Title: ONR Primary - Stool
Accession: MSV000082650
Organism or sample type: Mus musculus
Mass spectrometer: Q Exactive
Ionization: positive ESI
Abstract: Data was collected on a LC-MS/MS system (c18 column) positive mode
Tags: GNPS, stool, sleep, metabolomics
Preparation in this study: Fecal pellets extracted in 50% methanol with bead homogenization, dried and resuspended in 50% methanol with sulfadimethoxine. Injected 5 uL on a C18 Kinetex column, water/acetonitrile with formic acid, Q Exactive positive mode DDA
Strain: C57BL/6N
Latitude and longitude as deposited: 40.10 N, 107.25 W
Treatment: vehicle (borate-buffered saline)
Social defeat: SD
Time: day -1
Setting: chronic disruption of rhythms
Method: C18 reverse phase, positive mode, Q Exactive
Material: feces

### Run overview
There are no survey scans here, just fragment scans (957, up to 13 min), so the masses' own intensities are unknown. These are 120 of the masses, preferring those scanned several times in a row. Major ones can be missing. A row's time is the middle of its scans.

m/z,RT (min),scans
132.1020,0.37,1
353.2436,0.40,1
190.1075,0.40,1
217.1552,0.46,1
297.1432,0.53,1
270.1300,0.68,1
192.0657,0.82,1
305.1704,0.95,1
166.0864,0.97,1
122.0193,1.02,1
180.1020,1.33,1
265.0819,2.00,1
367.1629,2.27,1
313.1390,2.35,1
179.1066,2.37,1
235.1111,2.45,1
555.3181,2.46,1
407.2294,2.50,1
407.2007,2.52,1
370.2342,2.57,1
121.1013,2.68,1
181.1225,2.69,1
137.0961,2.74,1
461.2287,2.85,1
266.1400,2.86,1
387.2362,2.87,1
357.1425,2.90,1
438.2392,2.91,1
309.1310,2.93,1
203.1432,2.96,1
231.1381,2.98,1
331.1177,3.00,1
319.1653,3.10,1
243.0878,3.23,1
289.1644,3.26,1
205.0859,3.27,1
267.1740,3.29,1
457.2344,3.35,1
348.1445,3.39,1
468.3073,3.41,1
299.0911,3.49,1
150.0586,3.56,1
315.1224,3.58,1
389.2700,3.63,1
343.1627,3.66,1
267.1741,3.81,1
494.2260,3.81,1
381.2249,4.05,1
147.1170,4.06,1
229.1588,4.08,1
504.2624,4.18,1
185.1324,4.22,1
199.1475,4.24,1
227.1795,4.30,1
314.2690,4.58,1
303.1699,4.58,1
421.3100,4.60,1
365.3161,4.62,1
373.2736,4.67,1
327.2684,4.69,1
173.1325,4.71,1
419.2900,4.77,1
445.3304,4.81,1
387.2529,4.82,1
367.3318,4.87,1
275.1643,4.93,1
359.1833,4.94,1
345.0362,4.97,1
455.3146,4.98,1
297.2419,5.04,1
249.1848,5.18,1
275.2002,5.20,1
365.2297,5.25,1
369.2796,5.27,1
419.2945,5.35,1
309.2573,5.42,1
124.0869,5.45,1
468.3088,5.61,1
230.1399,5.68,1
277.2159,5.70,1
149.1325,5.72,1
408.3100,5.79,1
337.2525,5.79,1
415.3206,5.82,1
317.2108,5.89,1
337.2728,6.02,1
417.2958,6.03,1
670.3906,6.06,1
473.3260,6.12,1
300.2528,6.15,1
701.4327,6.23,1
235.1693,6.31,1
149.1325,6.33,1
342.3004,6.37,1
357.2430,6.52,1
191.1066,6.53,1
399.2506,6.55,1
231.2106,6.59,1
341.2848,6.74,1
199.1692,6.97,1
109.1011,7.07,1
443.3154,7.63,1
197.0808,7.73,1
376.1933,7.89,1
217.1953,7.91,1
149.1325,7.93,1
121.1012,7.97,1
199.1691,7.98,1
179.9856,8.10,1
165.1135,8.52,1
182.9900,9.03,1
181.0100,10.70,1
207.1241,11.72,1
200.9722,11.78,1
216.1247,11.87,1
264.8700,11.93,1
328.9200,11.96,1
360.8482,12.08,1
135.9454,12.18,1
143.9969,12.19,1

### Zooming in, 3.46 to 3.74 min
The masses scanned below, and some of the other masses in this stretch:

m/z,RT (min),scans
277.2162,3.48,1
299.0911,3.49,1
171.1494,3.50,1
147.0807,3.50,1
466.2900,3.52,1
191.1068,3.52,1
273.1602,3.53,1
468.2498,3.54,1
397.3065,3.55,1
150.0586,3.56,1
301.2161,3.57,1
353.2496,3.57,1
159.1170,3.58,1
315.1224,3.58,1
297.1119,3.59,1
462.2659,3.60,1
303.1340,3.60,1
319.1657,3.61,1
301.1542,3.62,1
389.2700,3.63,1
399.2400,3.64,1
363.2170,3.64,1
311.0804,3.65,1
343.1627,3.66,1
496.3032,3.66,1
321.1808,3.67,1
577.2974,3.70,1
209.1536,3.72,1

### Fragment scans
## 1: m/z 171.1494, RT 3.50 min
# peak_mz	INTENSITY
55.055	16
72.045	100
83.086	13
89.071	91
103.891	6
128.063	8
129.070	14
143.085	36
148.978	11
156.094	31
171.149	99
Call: [M+H]+ of C9H18N2O; best candidate, uncertain: 3-Cyclohexyl-1,1-dimethylurea, CN(C)C(=O)NC1CCCCC1.
Ranked candidates for C9H18N2O [M+H]+: 3-Cyclohexyl-1,1-dimethylurea, CN(C)C(=O)NC1CCCCC1: 0.54; other: 0.46
Peak formulas, by exact mass: 171.149 precursor; 89.071 C3H9N2O+; 83.086 C6H11+; 72.045 C3H6NO+; 55.055 C4H7+

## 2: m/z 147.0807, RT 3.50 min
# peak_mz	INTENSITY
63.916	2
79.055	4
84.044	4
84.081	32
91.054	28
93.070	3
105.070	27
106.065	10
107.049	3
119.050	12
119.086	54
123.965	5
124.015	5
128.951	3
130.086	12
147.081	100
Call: Neutral losses: CO to 119.086, C2H4 to 119.050, C2H2O to 105.070. Fragments with one fitting formula: 119.086 C9H11+, 106.065 C7H8N+, 105.070 C8H9+, 91.054 C7H7+, 84.081 C5H10N+, 79.055 C6H7+.

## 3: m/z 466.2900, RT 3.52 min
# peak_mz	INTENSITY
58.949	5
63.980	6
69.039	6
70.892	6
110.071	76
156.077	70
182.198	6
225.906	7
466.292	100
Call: Best ion formula, uncertain: C24H40N3O6+. Class: Carboxylic acids and derivatives. A better scan would help confirm this.
Peak formulas, by exact mass: 466.292 precursor; 156.077 C6H10N3O2+; 110.071 C5H8N3+

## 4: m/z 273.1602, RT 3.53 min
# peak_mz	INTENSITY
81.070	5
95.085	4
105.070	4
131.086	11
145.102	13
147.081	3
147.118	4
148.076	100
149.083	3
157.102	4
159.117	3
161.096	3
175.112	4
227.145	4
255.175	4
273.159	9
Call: Best ion formula, uncertain: C16H21N2O2+. A better scan would help confirm this.
Peak formulas, by exact mass: 273.159 precursor; 175.112 C12H15O+; 148.076 C9H10NO+; 147.118 C11H15+; 145.102 C11H13+; 131.086 C10H11+; 95.085 C7H11+; 81.070 C6H9+

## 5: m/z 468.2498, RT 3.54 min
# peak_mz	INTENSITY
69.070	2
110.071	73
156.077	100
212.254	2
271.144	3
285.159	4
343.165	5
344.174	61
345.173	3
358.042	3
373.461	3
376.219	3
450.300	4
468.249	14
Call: Best ion formula, uncertain: C26H34N3O5+. The call may need more than this one scan.
Peak formulas, by exact mass: 468.249 precursor; 344.174 C19H24N2O4+•; 343.165 C19H23N2O4+; 285.159 C17H21N2O2+; 156.077 C6H10N3O2+; 110.071 C5H8N3+

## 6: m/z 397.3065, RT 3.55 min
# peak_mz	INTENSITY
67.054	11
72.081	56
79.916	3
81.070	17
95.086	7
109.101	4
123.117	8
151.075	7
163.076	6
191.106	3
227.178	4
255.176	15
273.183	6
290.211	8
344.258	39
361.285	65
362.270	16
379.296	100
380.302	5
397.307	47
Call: Ion C22H41N2O4+, likely [M+H]+ of C22H40N2O4; structure open.
Peak formulas, by exact mass: 397.307 precursor; 379.296 C22H39N2O3+; 362.270 C22H36NO3+; 361.285 C22H37N2O2+; 344.258 C22H34NO2+; 163.076 C10H11O2+; 151.075 C9H11O2+; 123.117 C9H15+; 109.101 C8H13+; 95.086 C7H11+; 81.070 C6H9+; 72.081 C4H10N+; 67.054 C5H7+

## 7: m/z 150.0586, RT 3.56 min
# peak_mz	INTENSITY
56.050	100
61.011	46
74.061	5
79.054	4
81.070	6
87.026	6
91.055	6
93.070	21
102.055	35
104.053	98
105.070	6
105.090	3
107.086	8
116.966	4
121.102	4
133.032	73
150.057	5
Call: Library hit: Methionine; C5H11NO2S; [M+H]+; CSCCC(N)C(=O)O. Class: Carboxylic acids and derivatives.
Peak formulas, by exact mass: 133.032 C5H9O2S+; 104.053 C4H10NS+; 102.055 C4H8NO2+; 87.026 C4H7S+; 74.061 C3H8NO+; 61.011 C2H5S+; 56.050 C3H6N+

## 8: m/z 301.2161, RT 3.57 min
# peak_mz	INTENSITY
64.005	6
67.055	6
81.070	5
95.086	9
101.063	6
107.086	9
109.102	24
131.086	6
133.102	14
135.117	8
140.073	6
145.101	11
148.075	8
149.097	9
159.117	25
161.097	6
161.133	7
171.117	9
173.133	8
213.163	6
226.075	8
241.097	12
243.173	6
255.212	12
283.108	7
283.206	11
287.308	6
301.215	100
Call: Composition C20H29O2+; not identified further.
Peak formulas, by exact mass: 301.215 precursor; 283.206 C20H27O+; 255.212 C19H27+; 173.133 C13H17+; 171.117 C13H15+; 161.133 C12H17+; 161.097 C11H13O+; 159.117 C12H15+; 149.097 C10H13O+; 145.101 C11H13+; 135.117 C10H15+; 133.102 C10H13+; 131.086 C10H11+; 109.102 C8H13+; 107.086 C8H11+; 95.086 C7H11+; 81.070 C6H9+; 67.055 C5H7+

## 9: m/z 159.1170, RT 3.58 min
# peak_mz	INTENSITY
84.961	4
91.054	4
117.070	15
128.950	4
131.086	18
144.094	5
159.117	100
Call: Composition C12H15+; not identified further.
Peak formulas, by exact mass: 159.117 precursor; 144.094 C11H12+•; 131.086 C10H11+; 117.070 C9H9+; 91.054 C7H7+

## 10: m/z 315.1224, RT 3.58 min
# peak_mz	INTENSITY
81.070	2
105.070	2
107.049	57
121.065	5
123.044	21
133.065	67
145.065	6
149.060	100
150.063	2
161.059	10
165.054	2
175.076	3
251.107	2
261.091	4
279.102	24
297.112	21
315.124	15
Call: Ion C18H19O5+, likely [M+H]+ of C18H18O5; structure open. Class: Furanoid lignans.
Ranked candidates for C18H18O5 [M+H]+: 4-Hydroxyenterolactone, O=C1OCC(Cc2cccc(O)c2)C1Cc1ccc(O)c(O)c1: 0.23; 4'-Hydroxyenterolactone, O=C1OCC(Cc2ccc(O)c(O)c2)C1Cc1cccc(O)c1: 0.20; 5-Hydroxyenterolactone, O=C1OCC(Cc2cccc(O)c2)C1Cc1cc(O)cc(O)c1: 0.06; 2'-Hydroxyenterolactone, O=C1OCC(Cc2cccc(O)c2O)C1Cc1cccc(O)c1: 0.05; other: 0.46
Peak formulas, by exact mass: 315.124 precursor; 297.112 C18H17O4+; 279.102 C18H15O3+; 161.059 C10H9O2+; 149.060 C9H9O2+; 145.065 C10H9O+; 133.065 C9H9O+; 123.044 C7H7O2+; 121.065 C8H9O+; 107.049 C7H7O+

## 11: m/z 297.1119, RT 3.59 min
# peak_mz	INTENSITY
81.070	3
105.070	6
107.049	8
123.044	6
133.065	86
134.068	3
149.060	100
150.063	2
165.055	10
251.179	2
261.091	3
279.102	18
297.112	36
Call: Comes out with scan 10, and the two masses fit one molecule, C18H18O5, as [M+H]+ there and [M+H-H2O]+ here. That would make the ion C18H17O4+.
Peak formulas, by exact mass: 297.112 precursor; 279.102 C18H15O3+; 165.055 C9H9O3+; 149.060 C9H9O2+; 133.065 C9H9O+; 123.044 C7H7O2+; 107.049 C7H7O+; 105.070 C8H9+

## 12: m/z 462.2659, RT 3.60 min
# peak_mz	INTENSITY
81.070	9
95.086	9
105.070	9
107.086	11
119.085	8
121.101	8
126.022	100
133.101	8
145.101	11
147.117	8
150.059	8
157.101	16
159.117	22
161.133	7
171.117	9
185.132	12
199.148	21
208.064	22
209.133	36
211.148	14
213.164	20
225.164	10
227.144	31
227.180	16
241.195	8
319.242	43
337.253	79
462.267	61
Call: Best ion formula, uncertain: C26H40NO4S+.
Peak formulas, by exact mass: 462.267 precursor; 337.253 C24H33O+; 319.242 C24H31+; 241.195 C18H25+; 227.180 C17H23+; 227.144 C16H19O+; 225.164 C17H21+; 213.164 C16H21+; 211.148 C16H19+; 209.133 C16H17+; 208.064 C7H14NO4S+; 199.148 C15H19+; 185.132 C14H17+; 171.117 C13H15+; 161.133 C12H17+; 159.117 C12H15+; 157.101 C12H13+; 150.059 C5H12NO2S+; 147.117 C11H15+; 145.101 C11H13+; 133.101 C10H13+; 126.022 C2H8NO3S+; 121.101 C9H13+; 119.085 C9H11+; 107.086 C8H11+; 105.070 C8H9+; 95.086 C7H11+; 81.070 C6H9+

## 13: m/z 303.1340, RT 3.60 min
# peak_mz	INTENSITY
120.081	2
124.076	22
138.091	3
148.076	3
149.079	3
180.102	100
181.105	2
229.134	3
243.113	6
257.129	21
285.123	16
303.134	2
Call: Ion C16H19N2O4+, likely [M+H]+ of C16H18N2O4; structure open.
Ranked candidates for C16H18N2O4 [M+H]+: C=CC1=C(C)C(=CC2=C(C)C(CCC(=O)O)C(=O)N2)NC1=O: 0.17; other: 0.83
Peak formulas, by exact mass: 303.134 precursor; 285.123 C16H17N2O3+; 257.129 C15H17N2O2+; 243.113 C14H15N2O2+; 180.102 C10H14NO2+; 124.076 C7H10NO+

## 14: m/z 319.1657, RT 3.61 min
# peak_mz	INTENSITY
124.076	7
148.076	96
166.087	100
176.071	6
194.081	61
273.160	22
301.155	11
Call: Ion C17H23N2O4+, likely [M+H]+ of C17H22N2O4; structure open.
Peak formulas, by exact mass: 301.155 C17H21N2O3+; 273.160 C16H21N2O2+; 194.081 C10H12NO3+; 176.071 C10H10NO2+; 166.087 C9H12NO2+; 148.076 C9H10NO+; 124.076 C7H10NO+

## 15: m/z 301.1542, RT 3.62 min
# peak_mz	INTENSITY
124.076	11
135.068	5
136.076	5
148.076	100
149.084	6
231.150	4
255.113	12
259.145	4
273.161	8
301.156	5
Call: Elutes with scan 14, and the two masses fit one molecule, C17H22N2O4, as [M+H]+ there and [M+H-H2O]+ here. So this ion is probably C17H21N2O3+.
Peak formulas, by exact mass: 301.156 precursor; 273.161 C16H21N2O2+; 255.113 C15H15N2O2+; 148.076 C9H10NO+; 136.076 C8H10NO+; 124.076 C7H10NO+

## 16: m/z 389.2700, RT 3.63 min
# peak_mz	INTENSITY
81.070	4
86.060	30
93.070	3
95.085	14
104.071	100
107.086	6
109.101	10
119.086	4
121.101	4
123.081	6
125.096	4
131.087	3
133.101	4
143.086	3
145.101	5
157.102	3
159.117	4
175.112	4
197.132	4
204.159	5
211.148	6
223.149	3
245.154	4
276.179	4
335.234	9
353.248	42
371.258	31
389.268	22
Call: Best ion formula, uncertain: C24H37O4+. A better scan would help confirm this. Some main peaks are unassigned, so the spectrum may be mixed.

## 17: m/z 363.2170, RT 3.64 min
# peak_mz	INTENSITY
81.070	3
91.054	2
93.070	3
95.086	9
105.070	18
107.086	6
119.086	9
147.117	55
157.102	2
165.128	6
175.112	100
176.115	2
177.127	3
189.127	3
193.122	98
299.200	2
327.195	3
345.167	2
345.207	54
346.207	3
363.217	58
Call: Composition C21H31O5+; not identified further.
Ranked candidates for C21H30O5 [M+H]+: Poststerone, CC(=O)C1CCC2(O)C3=CC(=O)C4CC(O)C(O)CC4(C)C3CCC12C: 0.12; Chaetopenoid D, CCC(C=CC=CC(=O)OC1C=CC2=CC(O)C(O)CC2(C)C1C)CO: 0.11; other: 0.77
Peak formulas, by exact mass: 363.217 precursor; 345.207 C21H29O4+; 193.122 C12H17O2+; 175.112 C12H15O+; 165.128 C11H17O+; 147.117 C11H15+; 119.086 C9H11+; 107.086 C8H11+; 105.070 C8H9+; 95.086 C7H11+

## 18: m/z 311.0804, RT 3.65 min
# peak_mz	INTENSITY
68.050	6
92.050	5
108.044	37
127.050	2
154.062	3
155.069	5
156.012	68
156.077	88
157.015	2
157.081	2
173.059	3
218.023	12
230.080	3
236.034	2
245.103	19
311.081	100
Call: Level 2: Sulfadimethoxine | C12H14N4O4S | [M+H]+ | COc1cc(NS(=O)(=O)c2ccc(N)cc2)nc(OC)n1. Compound class: Benzenoids / Benzene and substituted derivatives.
Peak formulas, by exact mass: 311.081 precursor; 245.103 C12H13N4O2+; 218.023 C6H8N3O4S+ from *S(=O)(=O)Nc1cc(OC)nc(OC)n1; 156.077 C6H10N3O2+ from *Nc1cc(OC)nc(OC)n1; 156.012 C6H6NO2S+ from *S(=O)(=O)c1ccc(N)cc1; 154.062 C6H8N3O2+ from *Nc1cc(OC)nc(OC)n1; 127.050 C5H7N2O2+; 108.044 C6H6NO+; 92.050 C6H6N+ from *c1ccc(N)cc1

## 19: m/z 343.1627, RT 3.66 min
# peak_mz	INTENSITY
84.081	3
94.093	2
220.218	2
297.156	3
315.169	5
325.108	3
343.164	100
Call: Best ion formula, uncertain: C17H24N2NaO4+.
Ranked candidates for C17H24N2O4 [M+Na]+: CCOC(=O)C1CCCN(c2c(N3CCCCC3)c(=O)c2=O)C1: 0.07; CC(C)(C)OCC1C(=O)NCCN1C(OC=O)c1ccccc1: 0.03; other: 0.90
Peak formulas, by exact mass: 343.164 precursor; 315.169 C16H24N2NaO3+; 297.156 C16H22N2NaO2+; 84.081 C5H10N+

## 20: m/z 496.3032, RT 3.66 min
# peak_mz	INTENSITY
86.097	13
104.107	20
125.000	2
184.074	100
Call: Lipid PC 15:0 (C23H46NO8P, [M+H]+); chains and positions are not fixed.
Peak formulas, by exact mass: 184.074 C5H15NO4P+; 104.107 C5H14NO+; 86.097 C5H12N+

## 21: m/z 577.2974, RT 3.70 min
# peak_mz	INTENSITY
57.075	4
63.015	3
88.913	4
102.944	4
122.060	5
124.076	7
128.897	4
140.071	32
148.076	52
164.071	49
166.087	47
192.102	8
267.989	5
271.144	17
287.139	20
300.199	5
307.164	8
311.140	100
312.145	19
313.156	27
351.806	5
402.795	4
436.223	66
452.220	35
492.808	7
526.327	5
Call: Fragments with one fitting formula: 140.071 C7H10NO2+, 124.076 C7H10NO+, 122.060 C7H8NO+.

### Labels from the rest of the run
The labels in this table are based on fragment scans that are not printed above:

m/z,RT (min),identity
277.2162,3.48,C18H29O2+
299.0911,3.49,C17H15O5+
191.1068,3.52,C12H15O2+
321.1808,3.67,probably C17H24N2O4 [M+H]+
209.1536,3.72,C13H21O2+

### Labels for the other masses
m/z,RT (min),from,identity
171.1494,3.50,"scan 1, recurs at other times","tentatively 3-Cyclohexyl-1,1-dimethylurea, C9H18N2O [M+H]+ (perhaps background, or a peak's tail)"
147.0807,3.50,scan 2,unassigned
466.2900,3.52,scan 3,tentatively C24H40N3O6+
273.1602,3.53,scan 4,tentatively C16H21N2O2+
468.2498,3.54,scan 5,tentatively C26H34N3O5+
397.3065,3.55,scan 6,probably C22H40N2O4 [M+H]+
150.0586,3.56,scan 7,"putatively Methionine, C5H11NO2S [M+H]+"
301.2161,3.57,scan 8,C20H29O2+
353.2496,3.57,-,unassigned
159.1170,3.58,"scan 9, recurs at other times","C12H15+ (perhaps background, or a peak's tail)"
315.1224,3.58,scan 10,probably C18H18O5 [M+H]+
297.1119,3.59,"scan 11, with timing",probably [M+H-H2O]+ of the molecule that gives 315.1224 (C18H18O5)
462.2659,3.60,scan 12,tentatively C26H40NO4S+
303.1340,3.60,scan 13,probably C16H18N2O4 [M+H]+
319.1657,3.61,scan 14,probably C17H22N2O4 [M+H]+
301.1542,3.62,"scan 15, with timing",probably [M+H-H2O]+ of the molecule that gives 319.1657 (C17H22N2O4)
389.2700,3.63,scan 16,tentatively C24H37O4+ (the spectrum may be mixed)
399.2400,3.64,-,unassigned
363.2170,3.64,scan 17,C21H31O5+
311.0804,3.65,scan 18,"putatively Sulfadimethoxine, C12H14N4O4S [M+H]+, often an added standard"
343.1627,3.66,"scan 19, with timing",probably [M+Na]+ of the molecule that gives 321.1808 (C17H24N2O4)
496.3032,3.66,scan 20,"PC 15:0, C23H46NO8P [M+H]+"
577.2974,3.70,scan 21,unassigned

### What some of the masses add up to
- At 3.58 min, 2 masses probably come from one molecule, C18H18O5: 315.1224 [M+H]+ and 297.1119 [M+H-H2O]+.
- At 3.61 min, 2 masses probably come from one molecule, C17H22N2O4: 319.1657 [M+H]+ and 301.1542 [M+H-H2O]+.
- At 3.67 min, 2 masses probably come from one molecule, C17H24N2O4: 321.1808 [M+H]+ and 343.1627 [M+Na]+.